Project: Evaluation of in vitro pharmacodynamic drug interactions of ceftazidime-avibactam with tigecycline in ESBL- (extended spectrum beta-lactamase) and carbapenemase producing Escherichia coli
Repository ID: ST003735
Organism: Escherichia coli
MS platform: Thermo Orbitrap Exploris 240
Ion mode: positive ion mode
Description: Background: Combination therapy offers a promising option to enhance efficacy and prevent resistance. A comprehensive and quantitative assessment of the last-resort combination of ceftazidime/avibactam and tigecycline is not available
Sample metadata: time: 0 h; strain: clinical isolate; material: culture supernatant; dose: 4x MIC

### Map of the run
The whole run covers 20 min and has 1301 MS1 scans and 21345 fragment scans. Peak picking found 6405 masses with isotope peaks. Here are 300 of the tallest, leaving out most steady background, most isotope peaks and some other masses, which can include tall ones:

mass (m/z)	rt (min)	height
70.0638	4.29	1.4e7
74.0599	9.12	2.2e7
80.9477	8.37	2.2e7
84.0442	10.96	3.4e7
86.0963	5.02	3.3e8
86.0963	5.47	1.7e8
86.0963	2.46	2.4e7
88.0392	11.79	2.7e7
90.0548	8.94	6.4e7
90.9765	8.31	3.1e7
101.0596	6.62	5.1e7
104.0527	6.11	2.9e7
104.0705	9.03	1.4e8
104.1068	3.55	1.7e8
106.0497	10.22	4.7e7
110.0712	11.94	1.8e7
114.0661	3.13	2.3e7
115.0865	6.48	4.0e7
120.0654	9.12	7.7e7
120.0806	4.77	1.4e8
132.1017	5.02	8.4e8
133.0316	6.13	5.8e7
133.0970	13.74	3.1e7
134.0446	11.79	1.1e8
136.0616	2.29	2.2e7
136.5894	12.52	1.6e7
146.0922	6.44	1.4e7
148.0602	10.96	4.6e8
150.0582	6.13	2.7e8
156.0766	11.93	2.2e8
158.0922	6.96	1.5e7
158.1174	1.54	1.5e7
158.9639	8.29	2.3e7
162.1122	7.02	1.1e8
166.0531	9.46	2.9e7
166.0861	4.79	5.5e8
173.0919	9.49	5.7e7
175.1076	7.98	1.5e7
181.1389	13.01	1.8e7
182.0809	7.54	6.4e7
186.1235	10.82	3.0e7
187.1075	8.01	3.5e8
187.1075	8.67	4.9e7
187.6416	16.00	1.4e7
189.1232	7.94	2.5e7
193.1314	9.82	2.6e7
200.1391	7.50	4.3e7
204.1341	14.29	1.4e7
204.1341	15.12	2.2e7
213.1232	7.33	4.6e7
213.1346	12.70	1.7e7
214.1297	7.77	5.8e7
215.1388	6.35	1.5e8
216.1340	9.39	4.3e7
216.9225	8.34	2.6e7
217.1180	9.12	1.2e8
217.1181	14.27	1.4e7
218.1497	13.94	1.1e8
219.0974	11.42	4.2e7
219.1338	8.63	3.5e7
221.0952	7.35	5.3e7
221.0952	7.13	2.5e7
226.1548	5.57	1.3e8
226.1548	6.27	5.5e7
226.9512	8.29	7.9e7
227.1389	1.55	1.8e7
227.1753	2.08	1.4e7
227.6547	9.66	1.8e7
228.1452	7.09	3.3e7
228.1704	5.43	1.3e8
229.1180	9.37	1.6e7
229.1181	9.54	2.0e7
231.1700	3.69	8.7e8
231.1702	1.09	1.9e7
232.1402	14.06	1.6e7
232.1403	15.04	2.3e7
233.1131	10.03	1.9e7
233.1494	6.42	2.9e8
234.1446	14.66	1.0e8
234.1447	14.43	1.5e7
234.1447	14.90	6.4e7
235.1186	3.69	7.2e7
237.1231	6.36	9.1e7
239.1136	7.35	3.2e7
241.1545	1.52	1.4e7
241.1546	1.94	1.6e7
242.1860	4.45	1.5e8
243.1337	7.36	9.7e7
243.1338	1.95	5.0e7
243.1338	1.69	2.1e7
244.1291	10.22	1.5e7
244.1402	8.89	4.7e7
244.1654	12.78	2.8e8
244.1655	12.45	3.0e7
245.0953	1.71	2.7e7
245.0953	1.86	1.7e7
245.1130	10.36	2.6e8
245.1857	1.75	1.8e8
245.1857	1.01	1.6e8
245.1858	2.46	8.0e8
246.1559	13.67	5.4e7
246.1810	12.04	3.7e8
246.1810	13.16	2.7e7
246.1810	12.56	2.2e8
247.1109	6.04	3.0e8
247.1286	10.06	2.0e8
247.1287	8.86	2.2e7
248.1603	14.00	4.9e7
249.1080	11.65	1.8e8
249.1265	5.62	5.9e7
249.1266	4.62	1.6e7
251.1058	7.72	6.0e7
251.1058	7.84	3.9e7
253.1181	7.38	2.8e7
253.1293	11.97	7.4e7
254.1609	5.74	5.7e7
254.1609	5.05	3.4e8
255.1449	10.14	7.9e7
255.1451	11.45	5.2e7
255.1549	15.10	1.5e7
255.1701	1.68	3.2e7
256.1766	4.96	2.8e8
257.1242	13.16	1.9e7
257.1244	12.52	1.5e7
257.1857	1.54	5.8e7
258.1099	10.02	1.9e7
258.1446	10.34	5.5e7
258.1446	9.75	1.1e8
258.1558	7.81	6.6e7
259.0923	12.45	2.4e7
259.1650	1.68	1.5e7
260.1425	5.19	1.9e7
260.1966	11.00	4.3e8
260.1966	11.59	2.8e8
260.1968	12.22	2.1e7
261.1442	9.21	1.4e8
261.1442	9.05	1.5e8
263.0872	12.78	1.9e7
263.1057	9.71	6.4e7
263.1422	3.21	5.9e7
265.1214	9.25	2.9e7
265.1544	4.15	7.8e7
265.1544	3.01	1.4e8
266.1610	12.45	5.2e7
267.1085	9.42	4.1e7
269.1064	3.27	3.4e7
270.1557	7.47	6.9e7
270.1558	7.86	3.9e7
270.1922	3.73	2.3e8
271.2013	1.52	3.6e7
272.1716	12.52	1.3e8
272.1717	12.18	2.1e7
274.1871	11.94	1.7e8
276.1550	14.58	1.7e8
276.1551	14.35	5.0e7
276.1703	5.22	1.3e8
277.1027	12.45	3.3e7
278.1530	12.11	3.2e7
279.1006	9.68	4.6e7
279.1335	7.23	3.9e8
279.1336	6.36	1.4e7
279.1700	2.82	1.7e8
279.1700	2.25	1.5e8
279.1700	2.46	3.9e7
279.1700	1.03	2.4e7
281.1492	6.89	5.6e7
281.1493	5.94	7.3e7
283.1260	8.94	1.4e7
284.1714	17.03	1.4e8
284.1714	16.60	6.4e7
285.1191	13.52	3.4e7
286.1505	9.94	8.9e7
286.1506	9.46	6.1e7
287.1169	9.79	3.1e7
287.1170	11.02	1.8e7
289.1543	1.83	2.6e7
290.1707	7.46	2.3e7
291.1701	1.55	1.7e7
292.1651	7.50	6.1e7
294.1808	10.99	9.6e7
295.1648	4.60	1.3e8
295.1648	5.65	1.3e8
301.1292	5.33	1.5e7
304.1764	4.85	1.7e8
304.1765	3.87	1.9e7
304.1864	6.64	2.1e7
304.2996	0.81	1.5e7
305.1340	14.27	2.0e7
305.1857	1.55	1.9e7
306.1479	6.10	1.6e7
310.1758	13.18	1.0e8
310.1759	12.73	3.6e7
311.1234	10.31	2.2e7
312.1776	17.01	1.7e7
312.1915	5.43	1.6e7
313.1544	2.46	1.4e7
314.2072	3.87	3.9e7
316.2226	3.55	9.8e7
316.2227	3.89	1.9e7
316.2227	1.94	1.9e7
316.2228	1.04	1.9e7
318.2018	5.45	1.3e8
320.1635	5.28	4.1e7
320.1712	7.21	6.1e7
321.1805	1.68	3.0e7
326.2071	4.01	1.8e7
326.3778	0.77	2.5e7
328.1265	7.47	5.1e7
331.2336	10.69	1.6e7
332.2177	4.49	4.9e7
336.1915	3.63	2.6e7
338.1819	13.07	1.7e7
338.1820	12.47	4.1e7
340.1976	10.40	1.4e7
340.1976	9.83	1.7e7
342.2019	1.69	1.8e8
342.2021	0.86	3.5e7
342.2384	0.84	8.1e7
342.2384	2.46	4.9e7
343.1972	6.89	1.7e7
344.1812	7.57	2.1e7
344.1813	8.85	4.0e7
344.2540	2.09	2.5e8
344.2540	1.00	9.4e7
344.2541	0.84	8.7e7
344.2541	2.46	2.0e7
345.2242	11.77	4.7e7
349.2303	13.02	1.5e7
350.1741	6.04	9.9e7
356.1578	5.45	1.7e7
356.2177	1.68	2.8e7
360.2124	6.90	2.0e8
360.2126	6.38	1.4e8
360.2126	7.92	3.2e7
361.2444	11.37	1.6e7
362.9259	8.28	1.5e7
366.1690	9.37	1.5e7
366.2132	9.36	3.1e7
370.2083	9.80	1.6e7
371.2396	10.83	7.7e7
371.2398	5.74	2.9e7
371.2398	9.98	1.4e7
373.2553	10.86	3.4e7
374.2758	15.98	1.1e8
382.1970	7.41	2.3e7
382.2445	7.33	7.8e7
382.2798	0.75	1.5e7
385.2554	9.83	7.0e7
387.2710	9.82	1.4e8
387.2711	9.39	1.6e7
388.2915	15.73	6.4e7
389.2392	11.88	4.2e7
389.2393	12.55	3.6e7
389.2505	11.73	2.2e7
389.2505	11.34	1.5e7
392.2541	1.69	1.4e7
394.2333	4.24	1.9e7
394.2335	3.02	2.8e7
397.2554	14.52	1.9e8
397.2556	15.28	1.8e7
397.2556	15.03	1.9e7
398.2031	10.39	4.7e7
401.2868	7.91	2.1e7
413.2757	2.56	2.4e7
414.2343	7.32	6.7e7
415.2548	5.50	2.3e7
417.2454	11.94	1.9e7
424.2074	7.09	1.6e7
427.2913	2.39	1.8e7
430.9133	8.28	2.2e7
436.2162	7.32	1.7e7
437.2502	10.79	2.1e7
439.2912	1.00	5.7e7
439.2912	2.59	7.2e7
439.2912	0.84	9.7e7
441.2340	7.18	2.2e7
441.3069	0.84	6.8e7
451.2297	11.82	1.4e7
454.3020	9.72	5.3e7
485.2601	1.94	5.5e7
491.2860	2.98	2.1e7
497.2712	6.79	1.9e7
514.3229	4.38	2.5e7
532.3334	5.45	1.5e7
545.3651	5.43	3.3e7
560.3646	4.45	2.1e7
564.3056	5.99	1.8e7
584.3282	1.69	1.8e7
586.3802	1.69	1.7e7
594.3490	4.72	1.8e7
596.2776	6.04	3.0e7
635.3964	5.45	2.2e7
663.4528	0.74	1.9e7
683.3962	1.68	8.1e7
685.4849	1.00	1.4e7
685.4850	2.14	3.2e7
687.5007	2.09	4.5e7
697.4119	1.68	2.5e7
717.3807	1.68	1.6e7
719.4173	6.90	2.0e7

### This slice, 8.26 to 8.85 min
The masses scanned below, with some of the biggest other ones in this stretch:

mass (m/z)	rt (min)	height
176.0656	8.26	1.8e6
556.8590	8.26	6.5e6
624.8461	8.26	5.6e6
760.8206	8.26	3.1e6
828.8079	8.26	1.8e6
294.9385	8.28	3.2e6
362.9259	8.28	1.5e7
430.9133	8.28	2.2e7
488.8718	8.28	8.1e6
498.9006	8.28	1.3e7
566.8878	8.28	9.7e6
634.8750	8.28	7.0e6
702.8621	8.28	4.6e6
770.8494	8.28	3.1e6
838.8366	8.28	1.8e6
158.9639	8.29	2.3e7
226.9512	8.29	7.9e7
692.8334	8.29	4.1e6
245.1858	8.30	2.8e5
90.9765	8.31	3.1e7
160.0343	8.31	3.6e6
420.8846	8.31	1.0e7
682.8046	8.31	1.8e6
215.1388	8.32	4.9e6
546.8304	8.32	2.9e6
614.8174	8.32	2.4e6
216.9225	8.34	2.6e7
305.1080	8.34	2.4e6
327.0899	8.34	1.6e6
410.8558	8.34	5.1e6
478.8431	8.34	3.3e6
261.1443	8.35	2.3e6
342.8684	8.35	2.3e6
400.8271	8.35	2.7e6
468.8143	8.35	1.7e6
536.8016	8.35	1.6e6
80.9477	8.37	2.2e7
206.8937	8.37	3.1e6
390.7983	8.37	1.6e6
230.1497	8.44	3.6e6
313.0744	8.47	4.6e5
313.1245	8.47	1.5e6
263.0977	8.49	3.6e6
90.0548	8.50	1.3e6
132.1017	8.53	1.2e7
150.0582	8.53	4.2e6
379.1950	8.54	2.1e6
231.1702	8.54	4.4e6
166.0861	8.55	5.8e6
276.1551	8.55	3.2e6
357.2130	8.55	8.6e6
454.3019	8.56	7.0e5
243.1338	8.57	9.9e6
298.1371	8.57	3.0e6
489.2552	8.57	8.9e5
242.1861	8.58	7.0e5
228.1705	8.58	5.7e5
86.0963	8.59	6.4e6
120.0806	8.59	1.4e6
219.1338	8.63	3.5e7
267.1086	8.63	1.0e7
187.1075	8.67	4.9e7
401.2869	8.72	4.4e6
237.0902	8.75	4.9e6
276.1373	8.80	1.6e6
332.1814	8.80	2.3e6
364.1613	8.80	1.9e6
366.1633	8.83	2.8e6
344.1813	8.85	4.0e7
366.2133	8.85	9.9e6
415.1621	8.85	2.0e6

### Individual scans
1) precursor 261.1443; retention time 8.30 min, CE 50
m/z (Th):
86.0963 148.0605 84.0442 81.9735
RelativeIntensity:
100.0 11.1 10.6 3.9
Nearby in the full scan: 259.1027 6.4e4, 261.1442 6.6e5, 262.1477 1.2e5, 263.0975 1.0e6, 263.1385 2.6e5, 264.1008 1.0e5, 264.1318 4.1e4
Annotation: [M+H]+ of C11H20N2O5; probably Leu-Glu, CC(C)CC(N)C(=O)NC(CCC(=O)O)C(=O)O or a near isomer. Confidence 0.88. Class: Carboxylic acids and derivatives.
Peak assignments:
- 148.0605 C5H10NO4+
- 86.0963 C5H12N+
- 84.0442 C4H6NO+

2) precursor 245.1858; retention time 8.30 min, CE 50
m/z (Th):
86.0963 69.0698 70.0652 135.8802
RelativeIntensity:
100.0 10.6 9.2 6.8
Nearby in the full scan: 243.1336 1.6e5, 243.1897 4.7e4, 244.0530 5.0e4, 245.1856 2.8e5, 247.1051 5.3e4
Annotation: Tentatively H-Leu-Ile-OH, CCC(C)C(NC(=O)C(N)CC(C)C)C(=O)O or a related isomer (C12H24N2O3, [M+H]+). Confidence 0.58. Class: Carboxylic acids and derivatives.
Peak assignments:
- 86.0963 C5H12N+
- 70.0652 C4H8N+
- 69.0698 C5H9+

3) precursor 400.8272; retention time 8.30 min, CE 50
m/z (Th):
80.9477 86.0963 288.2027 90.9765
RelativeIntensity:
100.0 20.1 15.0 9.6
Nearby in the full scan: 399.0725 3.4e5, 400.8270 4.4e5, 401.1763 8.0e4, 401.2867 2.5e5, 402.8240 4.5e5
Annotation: Likely inorganic or metal-containing ion. A better scan would help confirm this. Confidence 0.78.

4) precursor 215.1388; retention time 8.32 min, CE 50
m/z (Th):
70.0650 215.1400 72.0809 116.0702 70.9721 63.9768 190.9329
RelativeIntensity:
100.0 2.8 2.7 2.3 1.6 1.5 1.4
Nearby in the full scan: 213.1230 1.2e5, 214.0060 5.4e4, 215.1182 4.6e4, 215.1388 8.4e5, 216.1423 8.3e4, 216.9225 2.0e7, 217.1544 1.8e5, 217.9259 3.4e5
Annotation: [M+H]+ of C10H18N2O3; probably H-Pro-Val-OH, CC(C)C(NC(=O)C1CCCN1)C(=O)O or a near isomer. Confidence 0.77. Class: Carboxylic acids and derivatives.
Peak assignments:
- 215.1400 precursor
- 70.0650 C4H8N+

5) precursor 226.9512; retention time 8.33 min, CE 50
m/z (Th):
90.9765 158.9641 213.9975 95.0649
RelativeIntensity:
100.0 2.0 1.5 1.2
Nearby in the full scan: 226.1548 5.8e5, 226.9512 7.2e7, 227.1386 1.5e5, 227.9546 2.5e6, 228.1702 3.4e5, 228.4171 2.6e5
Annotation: Likely salt cluster ion. Confidence 0.65.

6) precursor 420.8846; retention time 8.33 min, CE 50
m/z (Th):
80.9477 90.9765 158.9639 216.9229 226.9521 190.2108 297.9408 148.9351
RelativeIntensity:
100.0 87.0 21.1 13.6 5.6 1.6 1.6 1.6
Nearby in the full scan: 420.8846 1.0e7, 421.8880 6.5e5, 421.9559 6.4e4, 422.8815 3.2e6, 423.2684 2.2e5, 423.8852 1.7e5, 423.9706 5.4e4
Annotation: Likely inorganic or metal-containing ion. Confidence 0.80.

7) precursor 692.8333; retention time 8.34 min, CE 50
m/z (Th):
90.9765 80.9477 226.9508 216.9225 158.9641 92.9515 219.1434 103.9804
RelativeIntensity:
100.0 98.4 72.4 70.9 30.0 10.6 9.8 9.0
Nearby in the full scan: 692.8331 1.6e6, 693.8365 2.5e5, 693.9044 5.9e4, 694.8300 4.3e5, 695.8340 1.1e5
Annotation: Likely inorganic or metal-containing ion. Confidence 0.80.

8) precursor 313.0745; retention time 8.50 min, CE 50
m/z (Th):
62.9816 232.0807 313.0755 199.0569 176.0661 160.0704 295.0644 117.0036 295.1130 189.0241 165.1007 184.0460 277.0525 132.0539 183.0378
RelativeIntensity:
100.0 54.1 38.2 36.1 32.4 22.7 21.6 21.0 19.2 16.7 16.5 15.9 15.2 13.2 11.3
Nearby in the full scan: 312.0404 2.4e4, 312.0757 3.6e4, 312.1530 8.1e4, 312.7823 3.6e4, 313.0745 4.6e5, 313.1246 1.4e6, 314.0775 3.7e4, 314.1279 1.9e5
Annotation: No formula scored well. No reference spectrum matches. The spectrum may be mixed.

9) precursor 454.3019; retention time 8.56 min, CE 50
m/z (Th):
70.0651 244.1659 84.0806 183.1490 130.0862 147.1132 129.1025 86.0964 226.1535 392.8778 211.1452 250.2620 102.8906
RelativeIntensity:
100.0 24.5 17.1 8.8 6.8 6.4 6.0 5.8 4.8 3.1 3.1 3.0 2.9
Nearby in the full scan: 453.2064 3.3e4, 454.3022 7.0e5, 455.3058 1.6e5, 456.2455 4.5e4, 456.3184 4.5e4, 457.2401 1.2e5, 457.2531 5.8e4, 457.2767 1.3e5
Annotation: Ion C22H40N5O5+, likely [M+H]+ of C22H39N5O5; structure open. Confidence 0.97. Class: Polypeptides.
Possible structures for C22H39N5O5 [M+H]+ (probability):
- CCC(C)C(N)C(=O)N1CCCC1C(=O)N1CCCC1C(=O)NC(CCCCN)C(=O)O (in silico), p=0.20
- something else, p=0.80
Peak assignments:
- 244.1659 C11H22N3O3+
- 183.1490 C10H19N2O+
- 147.1132 C6H15N2O2+
- 130.0862 C6H12NO2+
- 129.1025 C6H13N2O+
- 86.0964 C5H12N+
- 84.0806 C5H10N+
- 70.0651 C4H8N+

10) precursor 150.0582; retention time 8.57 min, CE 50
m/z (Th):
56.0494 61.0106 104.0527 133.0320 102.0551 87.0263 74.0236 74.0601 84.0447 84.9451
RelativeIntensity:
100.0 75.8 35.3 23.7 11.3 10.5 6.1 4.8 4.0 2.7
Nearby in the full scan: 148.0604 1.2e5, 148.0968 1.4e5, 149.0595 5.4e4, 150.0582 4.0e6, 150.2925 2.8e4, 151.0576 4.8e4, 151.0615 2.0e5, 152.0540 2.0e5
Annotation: [M+H]+ of Methionine (C5H11NO2S); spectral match. CSCCC(N)C(=O)O. Belongs to Organic acids and derivatives / Carboxylic acids and derivatives.
Peak assignments:
- 133.0320 C5H9O2S+ (loss of NH3)
- 104.0527 C4H10NS+ (loss of CH2O2)
- 102.0551 C4H8NO2+ (loss of CH4S)
- 87.0263 C4H7S+ (loss of CH5NO2)
- 84.0447 C4H6NO+
- 74.0601 C3H8NO+ (loss of C2H4OS)
- 74.0236 C2H4NO2+ (loss of C3H8S)
- 61.0106 C2H5S+ (loss of C3H7NO2)
- 56.0494 C3H6N+ (loss of C2H6O2S)

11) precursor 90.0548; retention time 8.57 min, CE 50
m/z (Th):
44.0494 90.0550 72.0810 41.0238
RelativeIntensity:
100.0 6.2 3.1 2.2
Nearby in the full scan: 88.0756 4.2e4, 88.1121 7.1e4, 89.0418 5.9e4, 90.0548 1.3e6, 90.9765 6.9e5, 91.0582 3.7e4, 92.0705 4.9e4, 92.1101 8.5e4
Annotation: Ion C3H8NO2+, likely [M+H]+ of C3H7NO2; structure open. Confidence 0.99. Class: Carboxylic acids and derivatives.
Possible structures for C3H7NO2 [M+H]+ (probability):
- Alanine, CC(N)C(=O)O, p=0.26
- Sarcosine, CNCC(=O)O, p=0.13
- something else, p=0.61
Peak assignments:
- 90.0550 precursor
- 44.0494 C2H6N+ (loss of CH2O2)

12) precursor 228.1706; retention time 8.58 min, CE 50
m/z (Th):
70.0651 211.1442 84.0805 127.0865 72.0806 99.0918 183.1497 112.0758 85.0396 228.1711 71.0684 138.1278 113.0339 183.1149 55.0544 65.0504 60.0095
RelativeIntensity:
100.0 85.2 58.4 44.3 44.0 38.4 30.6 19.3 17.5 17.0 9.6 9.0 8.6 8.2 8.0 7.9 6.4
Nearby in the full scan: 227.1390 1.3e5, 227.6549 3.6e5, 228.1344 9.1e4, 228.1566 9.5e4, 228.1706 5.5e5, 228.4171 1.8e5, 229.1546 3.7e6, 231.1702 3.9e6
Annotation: The ion is C11H22N3O2+. Confidence 0.99.
Possible structures for C11H21N3O2 [M+H]+ (probability):
- CC(C)CC1NC(=O)C(CCCN)NC1=O (in silico), p=0.07
- 3-(4-aminobutyl)-6-propan-2-ylpiperazine-2,5-dione, CC(C)C1NC(=O)C(CCCCN)NC1=O (in silico), p=0.04
- something else, p=0.89
Peak assignments:
- 228.1711 precursor
- 211.1442 C11H19N2O2+ (loss of NH3)
- 183.1497 C10H19N2O+ (loss of CH3NO)
- 138.1278 C9H16N+ (loss of C2H6N2O2)
- 127.0865 C6H11N2O+
- 113.0339 C4H5N2O2+
- 112.0758 C6H10NO+
- 99.0918 C5H11N2+
- 85.0396 C3H5N2O+
- 84.0805 C5H10N+
- 72.0806 C4H10N+
- 70.0651 C4H8N+
- 55.0544 C4H7+

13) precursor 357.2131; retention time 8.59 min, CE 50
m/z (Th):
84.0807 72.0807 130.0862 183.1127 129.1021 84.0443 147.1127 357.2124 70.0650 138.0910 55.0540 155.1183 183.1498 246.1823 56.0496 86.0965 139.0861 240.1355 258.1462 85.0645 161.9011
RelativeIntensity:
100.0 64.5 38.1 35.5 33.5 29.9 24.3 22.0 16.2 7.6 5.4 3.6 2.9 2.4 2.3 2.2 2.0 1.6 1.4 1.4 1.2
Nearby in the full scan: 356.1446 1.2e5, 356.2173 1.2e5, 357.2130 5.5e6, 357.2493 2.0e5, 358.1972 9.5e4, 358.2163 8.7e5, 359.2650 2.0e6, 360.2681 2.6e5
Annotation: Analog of PyroGlu-Pro-Lys (NCCCCC(NC(=O)C1CCCN1C(=O)C1CCC(=O)N1)C(=O)O); mass difference +2.0157, +H2. Likely C16H28N4O5, observed as [M+H]+. Probably two more hydrogens (a reduced form); the site is not known. The link is tentative.
Peak assignments:
- 357.2124 precursor
- 183.1127 C9H15N2O2+
- 147.1127 C6H15N2O2+
- 130.0862 C6H12NO2+
- 129.1021 C6H13N2O+
- 86.0965 C5H12N+
- 84.0807 C5H10N+
- 84.0443 C4H6NO+
- 72.0807 C4H10N+
- 70.0650 C4H8N+

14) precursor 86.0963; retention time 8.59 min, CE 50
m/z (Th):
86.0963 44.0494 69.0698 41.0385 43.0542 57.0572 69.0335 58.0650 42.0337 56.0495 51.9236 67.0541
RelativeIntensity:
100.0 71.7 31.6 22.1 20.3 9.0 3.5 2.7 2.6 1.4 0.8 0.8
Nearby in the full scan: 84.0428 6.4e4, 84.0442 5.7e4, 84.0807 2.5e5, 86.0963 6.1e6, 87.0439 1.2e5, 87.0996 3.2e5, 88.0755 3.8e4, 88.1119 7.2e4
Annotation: The ion is C5H12N+. Possibly formed in the source. Confidence 1.00.
Peak assignments:
- 86.0963 precursor
- 69.0698 C5H9+ (loss of NH3)
- 44.0494 C2H6N+ (loss of C3H6)
- 43.0542 C3H7+ (loss of C2H5N)
- 41.0385 C3H5+ (loss of C2H7N)

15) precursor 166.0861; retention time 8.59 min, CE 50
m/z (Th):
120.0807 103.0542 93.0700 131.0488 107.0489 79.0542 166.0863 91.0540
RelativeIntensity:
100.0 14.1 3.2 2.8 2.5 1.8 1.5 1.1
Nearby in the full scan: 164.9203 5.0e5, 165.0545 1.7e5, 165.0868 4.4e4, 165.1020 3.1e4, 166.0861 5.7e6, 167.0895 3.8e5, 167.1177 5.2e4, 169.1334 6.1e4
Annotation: Neutral formula C9H11NO2 ([M+H]+); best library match Phenylalanine, SMILES NC(Cc1ccccc1)C(=O)O. (Organic acids and derivatives > Carboxylic acids and derivatives).
Peak assignments:
- 166.0863 precursor
- 131.0488 C9H7O+ (loss of H2O + NH3)
- 120.0807 C8H10N+ (loss of CH2O2)
- 107.0489 C7H7O+ (loss of C2H5NO)
- 103.0542 C8H7+ (loss of CH5NO2)
- 93.0700 C7H9+ (loss of C2H3NO2)
- 91.0540 C7H7+ (loss of C2H5NO2)
- 79.0542 C6H7+ (loss of C3H5NO2)

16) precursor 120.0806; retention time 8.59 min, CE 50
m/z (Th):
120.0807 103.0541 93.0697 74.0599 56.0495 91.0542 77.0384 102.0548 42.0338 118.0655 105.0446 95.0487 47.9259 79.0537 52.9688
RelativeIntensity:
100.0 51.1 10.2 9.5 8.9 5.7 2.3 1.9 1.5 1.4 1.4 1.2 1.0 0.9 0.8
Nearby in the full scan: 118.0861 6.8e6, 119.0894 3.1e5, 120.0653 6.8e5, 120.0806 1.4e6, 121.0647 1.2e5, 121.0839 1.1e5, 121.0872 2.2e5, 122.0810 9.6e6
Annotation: The ion is C8H10N+. Possibly formed in the source. Confidence 1.00.
Peak assignments:
- 120.0807 precursor
- 103.0541 C8H7+ (loss of NH3)
- 93.0697 C7H9+ (loss of HCN)
- 91.0542 C7H7+ (loss of CH3N)
- 77.0384 C6H5+ (loss of C2H5N)
- 56.0495 C3H6N+ (loss of C5H4)

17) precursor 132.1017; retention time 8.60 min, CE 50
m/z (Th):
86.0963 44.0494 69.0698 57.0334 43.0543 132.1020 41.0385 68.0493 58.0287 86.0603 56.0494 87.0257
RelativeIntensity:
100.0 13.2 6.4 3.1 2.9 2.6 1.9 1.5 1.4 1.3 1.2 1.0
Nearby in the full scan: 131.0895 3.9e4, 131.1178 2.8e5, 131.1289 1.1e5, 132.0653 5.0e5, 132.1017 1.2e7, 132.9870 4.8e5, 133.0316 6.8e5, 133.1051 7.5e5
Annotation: [M+H]+ of C6H13NO2. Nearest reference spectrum Leucine, CC(C)CC(N)C(=O)O; the fit is partial, so an isomer is as likely. The isomer Norleucine (CCCCC(N)C(=O)O) fits about as well. Class: Organic acids and derivatives / Carboxylic acids and derivatives.
Peak assignments:
- 132.1020 precursor
- 86.0963 C5H12N+ (loss of CH2O2)
- 69.0698 C5H9+ (loss of CH5NO2)
- 44.0494 C2H6N+ (loss of C4H8O2)
- 43.0543 C3H7+ (loss of C3H7NO2)
- 41.0385 C3H5+ (loss of C3H9NO2)

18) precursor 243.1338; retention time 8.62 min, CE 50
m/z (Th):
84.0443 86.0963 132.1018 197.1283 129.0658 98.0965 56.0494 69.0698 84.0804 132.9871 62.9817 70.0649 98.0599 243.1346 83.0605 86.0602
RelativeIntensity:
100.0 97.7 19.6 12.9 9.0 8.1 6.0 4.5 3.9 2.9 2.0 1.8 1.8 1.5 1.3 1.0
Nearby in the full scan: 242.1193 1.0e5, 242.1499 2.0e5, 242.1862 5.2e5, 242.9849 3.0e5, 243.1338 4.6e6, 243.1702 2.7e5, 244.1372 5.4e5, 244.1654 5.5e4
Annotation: The ion is C11H19N2O4+. Confidence 1.00. Class: Carboxylic acids and derivatives.
Peak assignments:
- 243.1346 precursor
- 197.1283 C10H17N2O2+ (loss of CH2O2)
- 132.1018 C6H14NO2+
- 129.0658 C5H9N2O2+
- 98.0965 C6H12N+
- 86.0963 C5H12N+
- 84.0443 C4H6NO+
- 69.0698 C5H9+
- 56.0494 C3H6N+

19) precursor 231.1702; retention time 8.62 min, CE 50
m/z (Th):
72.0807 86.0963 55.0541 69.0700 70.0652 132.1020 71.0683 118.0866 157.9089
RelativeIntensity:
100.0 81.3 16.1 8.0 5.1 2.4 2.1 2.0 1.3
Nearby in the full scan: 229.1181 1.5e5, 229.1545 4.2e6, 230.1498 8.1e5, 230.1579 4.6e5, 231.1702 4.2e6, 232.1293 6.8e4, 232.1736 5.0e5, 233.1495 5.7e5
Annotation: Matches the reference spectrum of ValylIsoleucine. Formula C11H22N2O3, ion [M+H]+, structure CCC(C)C(NC(=O)C(N)C(C)C)C(=O)O. A positional isomer or stereoisomer could give the same spectrum. (Organic acids and derivatives / Carboxylic acids and derivatives).
Peak assignments:
- 132.1020 C6H14NO2+ (loss of C5H9NO)
- 86.0963 C5H12N+
- 72.0807 C4H10N+
- 70.0652 C4H8N+
- 55.0541 C4H7+

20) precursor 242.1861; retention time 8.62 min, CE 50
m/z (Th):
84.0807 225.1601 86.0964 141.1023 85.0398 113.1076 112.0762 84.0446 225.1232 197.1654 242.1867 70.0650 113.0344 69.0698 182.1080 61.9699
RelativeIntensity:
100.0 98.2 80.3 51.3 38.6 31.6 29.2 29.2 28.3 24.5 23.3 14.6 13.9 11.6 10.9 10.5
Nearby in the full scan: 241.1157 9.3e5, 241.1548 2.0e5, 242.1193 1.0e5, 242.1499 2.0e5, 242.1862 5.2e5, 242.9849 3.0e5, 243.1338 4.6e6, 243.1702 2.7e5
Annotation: Ion C12H24N3O2+, likely [M+H]+ of C12H23N3O2; structure open. Confidence 0.73.
Possible structures for C12H23N3O2 [M+H]+ (probability):
- 3-(4-aminobutyl)-6-(2-methylpropyl)piperazine-2,5-dione, CC(C)CC1NC(=O)C(CCCCN)NC1=O, p=0.34
- 3-(4-aminobutyl)-6-[(2S)-butan-2-yl]piperazine-2,5-dione, CCC(C)C1NC(=O)C(CCCCN)NC1=O (in silico), p=0.12
- something else, p=0.54
Peak assignments:
- 242.1867 precursor
- 225.1601 C12H21N2O2+ (loss of NH3)
- 197.1654 C11H21N2O+ (loss of CH3NO)
- 141.1023 C7H13N2O+
- 113.1076 C6H13N2+
- 113.0344 C4H5N2O2+
- 112.0762 C6H10NO+
- 86.0964 C5H12N+
- 85.0398 C3H5N2O+
- 84.0807 C5H10N+
- 84.0446 C4H6NO+
- 70.0650 C4H8N+
- 69.0698 C5H9+

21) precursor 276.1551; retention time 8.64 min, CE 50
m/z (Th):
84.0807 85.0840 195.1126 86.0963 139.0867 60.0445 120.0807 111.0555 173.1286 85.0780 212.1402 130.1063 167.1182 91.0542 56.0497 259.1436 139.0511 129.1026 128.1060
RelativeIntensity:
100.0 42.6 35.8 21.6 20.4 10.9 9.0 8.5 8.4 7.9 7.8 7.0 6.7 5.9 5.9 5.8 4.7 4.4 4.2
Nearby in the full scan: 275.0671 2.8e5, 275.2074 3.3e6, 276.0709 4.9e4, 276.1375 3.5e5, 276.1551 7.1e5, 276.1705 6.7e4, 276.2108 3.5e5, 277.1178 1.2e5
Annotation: Ion C11H22N3O5+, likely [M+H]+ of C11H21N3O5; structure open. Confidence 0.96.
Peak assignments:
- 212.1402 C10H18N3O2+ (loss of CH2O2 + H2O)
- 195.1126 C10H15N2O2+
- 173.1286 C8H17N2O2+
- 167.1182 C9H15N2O+
- 139.0867 C7H11N2O+
- 129.1026 C6H13N2O+
- 128.1060 C7H14NO+
- 120.0807 C8H10N+
- 111.0555 C5H7N2O+
- 91.0542 C7H7+
- 86.0963 C5H12N+
- 84.0807 C5H10N+
- 60.0445 C2H6NO+
- 56.0497 C3H6N+

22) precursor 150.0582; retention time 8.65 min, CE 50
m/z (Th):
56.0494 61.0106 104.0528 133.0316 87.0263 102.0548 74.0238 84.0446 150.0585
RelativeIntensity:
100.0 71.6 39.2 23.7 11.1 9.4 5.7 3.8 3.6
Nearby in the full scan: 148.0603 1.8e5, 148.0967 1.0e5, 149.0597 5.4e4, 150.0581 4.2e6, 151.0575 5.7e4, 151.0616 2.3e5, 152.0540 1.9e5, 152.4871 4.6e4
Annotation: Neutral formula C5H11NO2S ([M+H]+); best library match Methionine, SMILES CSCCC(N)C(=O)O. (Organic acids and derivatives > Carboxylic acids and derivatives).
Peak assignments:
- 150.0585 precursor
- 133.0316 C5H9O2S+ (loss of NH3)
- 104.0528 C4H10NS+ (loss of CH2O2)
- 102.0548 C4H8NO2+ (loss of CH4S)
- 87.0263 C4H7S+ (loss of CH5NO2)
- 84.0446 C4H6NO+
- 74.0238 C2H4NO2+ (loss of C3H8S)
- 61.0106 C2H5S+ (loss of C3H7NO2)
- 56.0494 C3H6N+ (loss of C2H6O2S)

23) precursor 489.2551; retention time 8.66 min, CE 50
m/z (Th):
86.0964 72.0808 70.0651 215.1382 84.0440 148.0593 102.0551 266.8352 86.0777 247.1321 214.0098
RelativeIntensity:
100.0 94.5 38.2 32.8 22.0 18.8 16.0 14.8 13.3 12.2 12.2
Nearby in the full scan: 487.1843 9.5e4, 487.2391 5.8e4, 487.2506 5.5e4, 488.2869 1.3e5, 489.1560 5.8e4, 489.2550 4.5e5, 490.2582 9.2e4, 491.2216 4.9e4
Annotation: The ion is C21H37N4O9+. Confidence 1.00. Class: Polypeptides.
Peak assignments:
- 247.1321 C15H19O3+
- 215.1382 C10H19N2O3+
- 214.0098 C6H4N3O6+
- 102.0551 C4H8NO2+
- 86.0964 C5H12N+
- 84.0440 C4H6NO+
- 72.0808 C4H10N+
- 70.0651 C4H8N+

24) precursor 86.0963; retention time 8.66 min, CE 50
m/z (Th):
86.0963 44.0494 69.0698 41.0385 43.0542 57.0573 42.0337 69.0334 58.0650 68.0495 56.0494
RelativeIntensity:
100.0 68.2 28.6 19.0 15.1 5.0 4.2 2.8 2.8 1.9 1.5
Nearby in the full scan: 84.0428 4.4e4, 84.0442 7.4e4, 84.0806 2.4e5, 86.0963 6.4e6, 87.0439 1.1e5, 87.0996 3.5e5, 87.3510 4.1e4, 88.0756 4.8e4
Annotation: The ion is C5H12N+. Possibly formed in the source. Confidence 1.00.
Peak assignments:
- 86.0963 precursor
- 69.0698 C5H9+ (loss of NH3)
- 58.0650 C3H8N+ (loss of C2H4)
- 44.0494 C2H6N+ (loss of C3H6)
- 43.0542 C3H7+ (loss of C2H5N)
- 42.0337 C2H4N+ (loss of C3H8)
- 41.0385 C3H5+ (loss of C2H7N)

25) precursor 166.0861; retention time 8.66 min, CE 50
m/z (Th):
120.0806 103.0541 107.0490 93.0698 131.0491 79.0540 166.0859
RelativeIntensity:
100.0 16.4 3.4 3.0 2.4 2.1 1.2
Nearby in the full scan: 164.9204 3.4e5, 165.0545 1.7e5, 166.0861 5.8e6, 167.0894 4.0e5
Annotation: [M+H]+ of Phenylalanine (C9H11NO2); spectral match. NC(Cc1ccccc1)C(=O)O. Belongs to Organic acids and derivatives > Carboxylic acids and derivatives.
Peak assignments:
- 166.0859 precursor
- 131.0491 C9H7O+ (loss of H2O + NH3)
- 120.0806 C8H10N+ (loss of CH2O2)
- 107.0490 C7H7O+ (loss of C2H5NO)
- 103.0541 C8H7+ (loss of CH5NO2)
- 93.0698 C7H9+ (loss of C2H3NO2)
- 79.0540 C6H7+ (loss of C3H5NO2)

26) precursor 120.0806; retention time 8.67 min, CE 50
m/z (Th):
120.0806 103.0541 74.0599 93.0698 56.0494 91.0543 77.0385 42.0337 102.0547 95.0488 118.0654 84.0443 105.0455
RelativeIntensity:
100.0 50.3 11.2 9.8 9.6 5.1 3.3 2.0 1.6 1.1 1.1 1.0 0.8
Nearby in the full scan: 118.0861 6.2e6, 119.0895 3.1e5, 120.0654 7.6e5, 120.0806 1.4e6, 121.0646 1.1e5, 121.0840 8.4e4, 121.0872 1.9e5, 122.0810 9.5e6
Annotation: The ion is C8H10N+. Possibly formed in the source. Confidence 1.00.
Peak assignments:
- 120.0806 precursor
- 103.0541 C8H7+ (loss of NH3)
- 93.0698 C7H9+ (loss of HCN)
- 91.0543 C7H7+ (loss of CH3N)
- 77.0385 C6H5+ (loss of C2H5N)
- 56.0494 C3H6N+ (loss of C5H4)
- 42.0337 C2H4N+ (loss of C6H6)

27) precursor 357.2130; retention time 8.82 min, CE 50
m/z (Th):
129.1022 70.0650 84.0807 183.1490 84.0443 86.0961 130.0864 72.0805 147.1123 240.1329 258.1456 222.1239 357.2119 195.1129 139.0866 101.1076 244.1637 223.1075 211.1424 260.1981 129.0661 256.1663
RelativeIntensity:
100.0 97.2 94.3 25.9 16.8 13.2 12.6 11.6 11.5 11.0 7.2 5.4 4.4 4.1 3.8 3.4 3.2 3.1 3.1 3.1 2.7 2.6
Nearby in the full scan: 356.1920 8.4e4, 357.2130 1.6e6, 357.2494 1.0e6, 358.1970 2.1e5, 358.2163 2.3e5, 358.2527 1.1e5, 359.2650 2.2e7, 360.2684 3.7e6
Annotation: The ion is C16H29N4O5+. Confidence 0.99.
Peak assignments:
- 357.2119 precursor
- 258.1456 C11H20N3O4+ (loss of C5H9NO)
- 222.1239 C11H16N3O2+
- 195.1129 C10H15N2O2+
- 183.1490 C10H19N2O+
- 147.1123 C6H15N2O2+
- 130.0864 C6H12NO2+
- 129.1022 C6H13N2O+
- 86.0961 C5H12N+
- 84.0807 C5H10N+
- 84.0443 C4H6NO+
- 72.0805 C4H10N+
- 70.0650 C4H8N+

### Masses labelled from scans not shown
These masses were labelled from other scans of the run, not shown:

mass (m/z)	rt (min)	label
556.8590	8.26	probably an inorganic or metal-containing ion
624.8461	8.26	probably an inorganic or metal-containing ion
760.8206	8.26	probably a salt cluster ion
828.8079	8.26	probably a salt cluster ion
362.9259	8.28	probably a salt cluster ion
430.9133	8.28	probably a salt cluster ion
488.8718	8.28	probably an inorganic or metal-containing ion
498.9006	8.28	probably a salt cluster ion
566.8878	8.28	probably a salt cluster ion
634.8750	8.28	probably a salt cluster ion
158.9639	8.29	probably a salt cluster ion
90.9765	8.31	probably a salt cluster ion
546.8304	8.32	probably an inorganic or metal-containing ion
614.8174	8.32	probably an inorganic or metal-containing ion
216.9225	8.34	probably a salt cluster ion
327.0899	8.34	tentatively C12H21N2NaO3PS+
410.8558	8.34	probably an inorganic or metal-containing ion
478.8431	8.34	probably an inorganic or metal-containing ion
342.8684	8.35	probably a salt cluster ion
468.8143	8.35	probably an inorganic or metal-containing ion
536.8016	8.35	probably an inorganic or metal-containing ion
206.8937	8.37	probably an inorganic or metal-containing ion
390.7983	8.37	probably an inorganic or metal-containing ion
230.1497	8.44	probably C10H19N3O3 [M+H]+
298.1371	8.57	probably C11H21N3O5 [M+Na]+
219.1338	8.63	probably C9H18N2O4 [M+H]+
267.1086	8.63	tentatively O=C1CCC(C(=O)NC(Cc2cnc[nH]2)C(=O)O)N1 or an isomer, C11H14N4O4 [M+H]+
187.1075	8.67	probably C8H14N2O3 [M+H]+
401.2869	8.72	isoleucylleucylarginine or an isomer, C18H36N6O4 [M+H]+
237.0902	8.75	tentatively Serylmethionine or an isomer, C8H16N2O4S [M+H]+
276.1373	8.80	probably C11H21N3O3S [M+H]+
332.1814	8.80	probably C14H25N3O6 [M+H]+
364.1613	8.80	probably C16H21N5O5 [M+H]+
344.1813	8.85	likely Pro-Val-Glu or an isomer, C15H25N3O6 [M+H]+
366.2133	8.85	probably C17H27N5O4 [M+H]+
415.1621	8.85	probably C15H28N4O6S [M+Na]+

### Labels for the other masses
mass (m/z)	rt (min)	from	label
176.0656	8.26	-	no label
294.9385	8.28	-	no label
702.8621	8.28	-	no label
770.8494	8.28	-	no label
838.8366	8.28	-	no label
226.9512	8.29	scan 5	probably a salt cluster ion
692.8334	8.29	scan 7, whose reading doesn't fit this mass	no label
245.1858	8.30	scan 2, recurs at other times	tentatively H-Leu-Ile-OH or an isomer, C12H24N2O3 [M+H]+ (perhaps background, or a peak's tail)
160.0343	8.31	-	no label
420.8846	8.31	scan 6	probably an inorganic or metal-containing ion
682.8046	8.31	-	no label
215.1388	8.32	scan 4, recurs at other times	likely H-Pro-Val-OH or an isomer, C10H18N2O3 [M+H]+ (perhaps background, or a peak's tail)
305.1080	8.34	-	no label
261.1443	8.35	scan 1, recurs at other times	likely Leu-Glu or an isomer, C11H20N2O5 [M+H]+ (perhaps background, or a peak's tail)
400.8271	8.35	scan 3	probably an inorganic or metal-containing ion
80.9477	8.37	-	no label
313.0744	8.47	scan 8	no label
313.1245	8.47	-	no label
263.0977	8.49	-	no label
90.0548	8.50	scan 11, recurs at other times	probably C3H7NO2 [M+H]+ (perhaps background, or a peak's tail)
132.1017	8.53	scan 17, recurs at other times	tentatively Leucine or an isomer, C6H13NO2 [M+H]+ (perhaps background, or a peak's tail)
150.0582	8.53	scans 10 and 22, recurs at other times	putatively Methionine, C5H11NO2S [M+H]+ (perhaps background, or a peak's tail)
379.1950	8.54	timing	probably [M+Na]+ of the molecule that gives 357.2130 (C16H28N4O5)
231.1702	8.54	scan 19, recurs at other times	putatively ValylIsoleucine or an isomer, C11H22N2O3 [M+H]+ (perhaps background, or a peak's tail)
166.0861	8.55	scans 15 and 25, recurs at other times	putatively Phenylalanine, C9H11NO2 [M+H]+ (perhaps background, or a peak's tail)
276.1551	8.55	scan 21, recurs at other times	probably C11H21N3O5 [M+H]+ (perhaps background, or a peak's tail)
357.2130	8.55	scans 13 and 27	probably C16H28N4O5 [M+H]+
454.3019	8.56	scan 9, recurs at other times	probably C22H39N5O5 [M+H]+ (perhaps background, or a peak's tail)
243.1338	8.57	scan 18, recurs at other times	C11H19N2O4+ (perhaps background, or a peak's tail)
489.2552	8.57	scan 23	C21H37N4O9+
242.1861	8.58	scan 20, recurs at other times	probably C12H23N3O2 [M+H]+ (perhaps background, or a peak's tail)
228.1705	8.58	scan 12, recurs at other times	C11H22N3O2+ (perhaps background, or a peak's tail)
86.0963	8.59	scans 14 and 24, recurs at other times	C5H12N+ (perhaps background, or a peak's tail)
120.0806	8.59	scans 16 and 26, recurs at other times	C8H10N+ (perhaps background, or a peak's tail)
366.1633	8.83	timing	probably [M+Na]+ of the molecule that gives 344.1813 (likely Pro-Val-Glu or an isomer)

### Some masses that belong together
- At 8.55 min, 2 masses probably come from one molecule, C16H28N4O5: 357.2130 [M+H]+ and 379.1950 [M+Na]+.
- At 8.85 min, 2 masses probably come from one molecule, likely Pro-Val-Glu or an isomer (C15H25N3O6): 344.1813 [M+H]+ and 366.1633 [M+Na]+.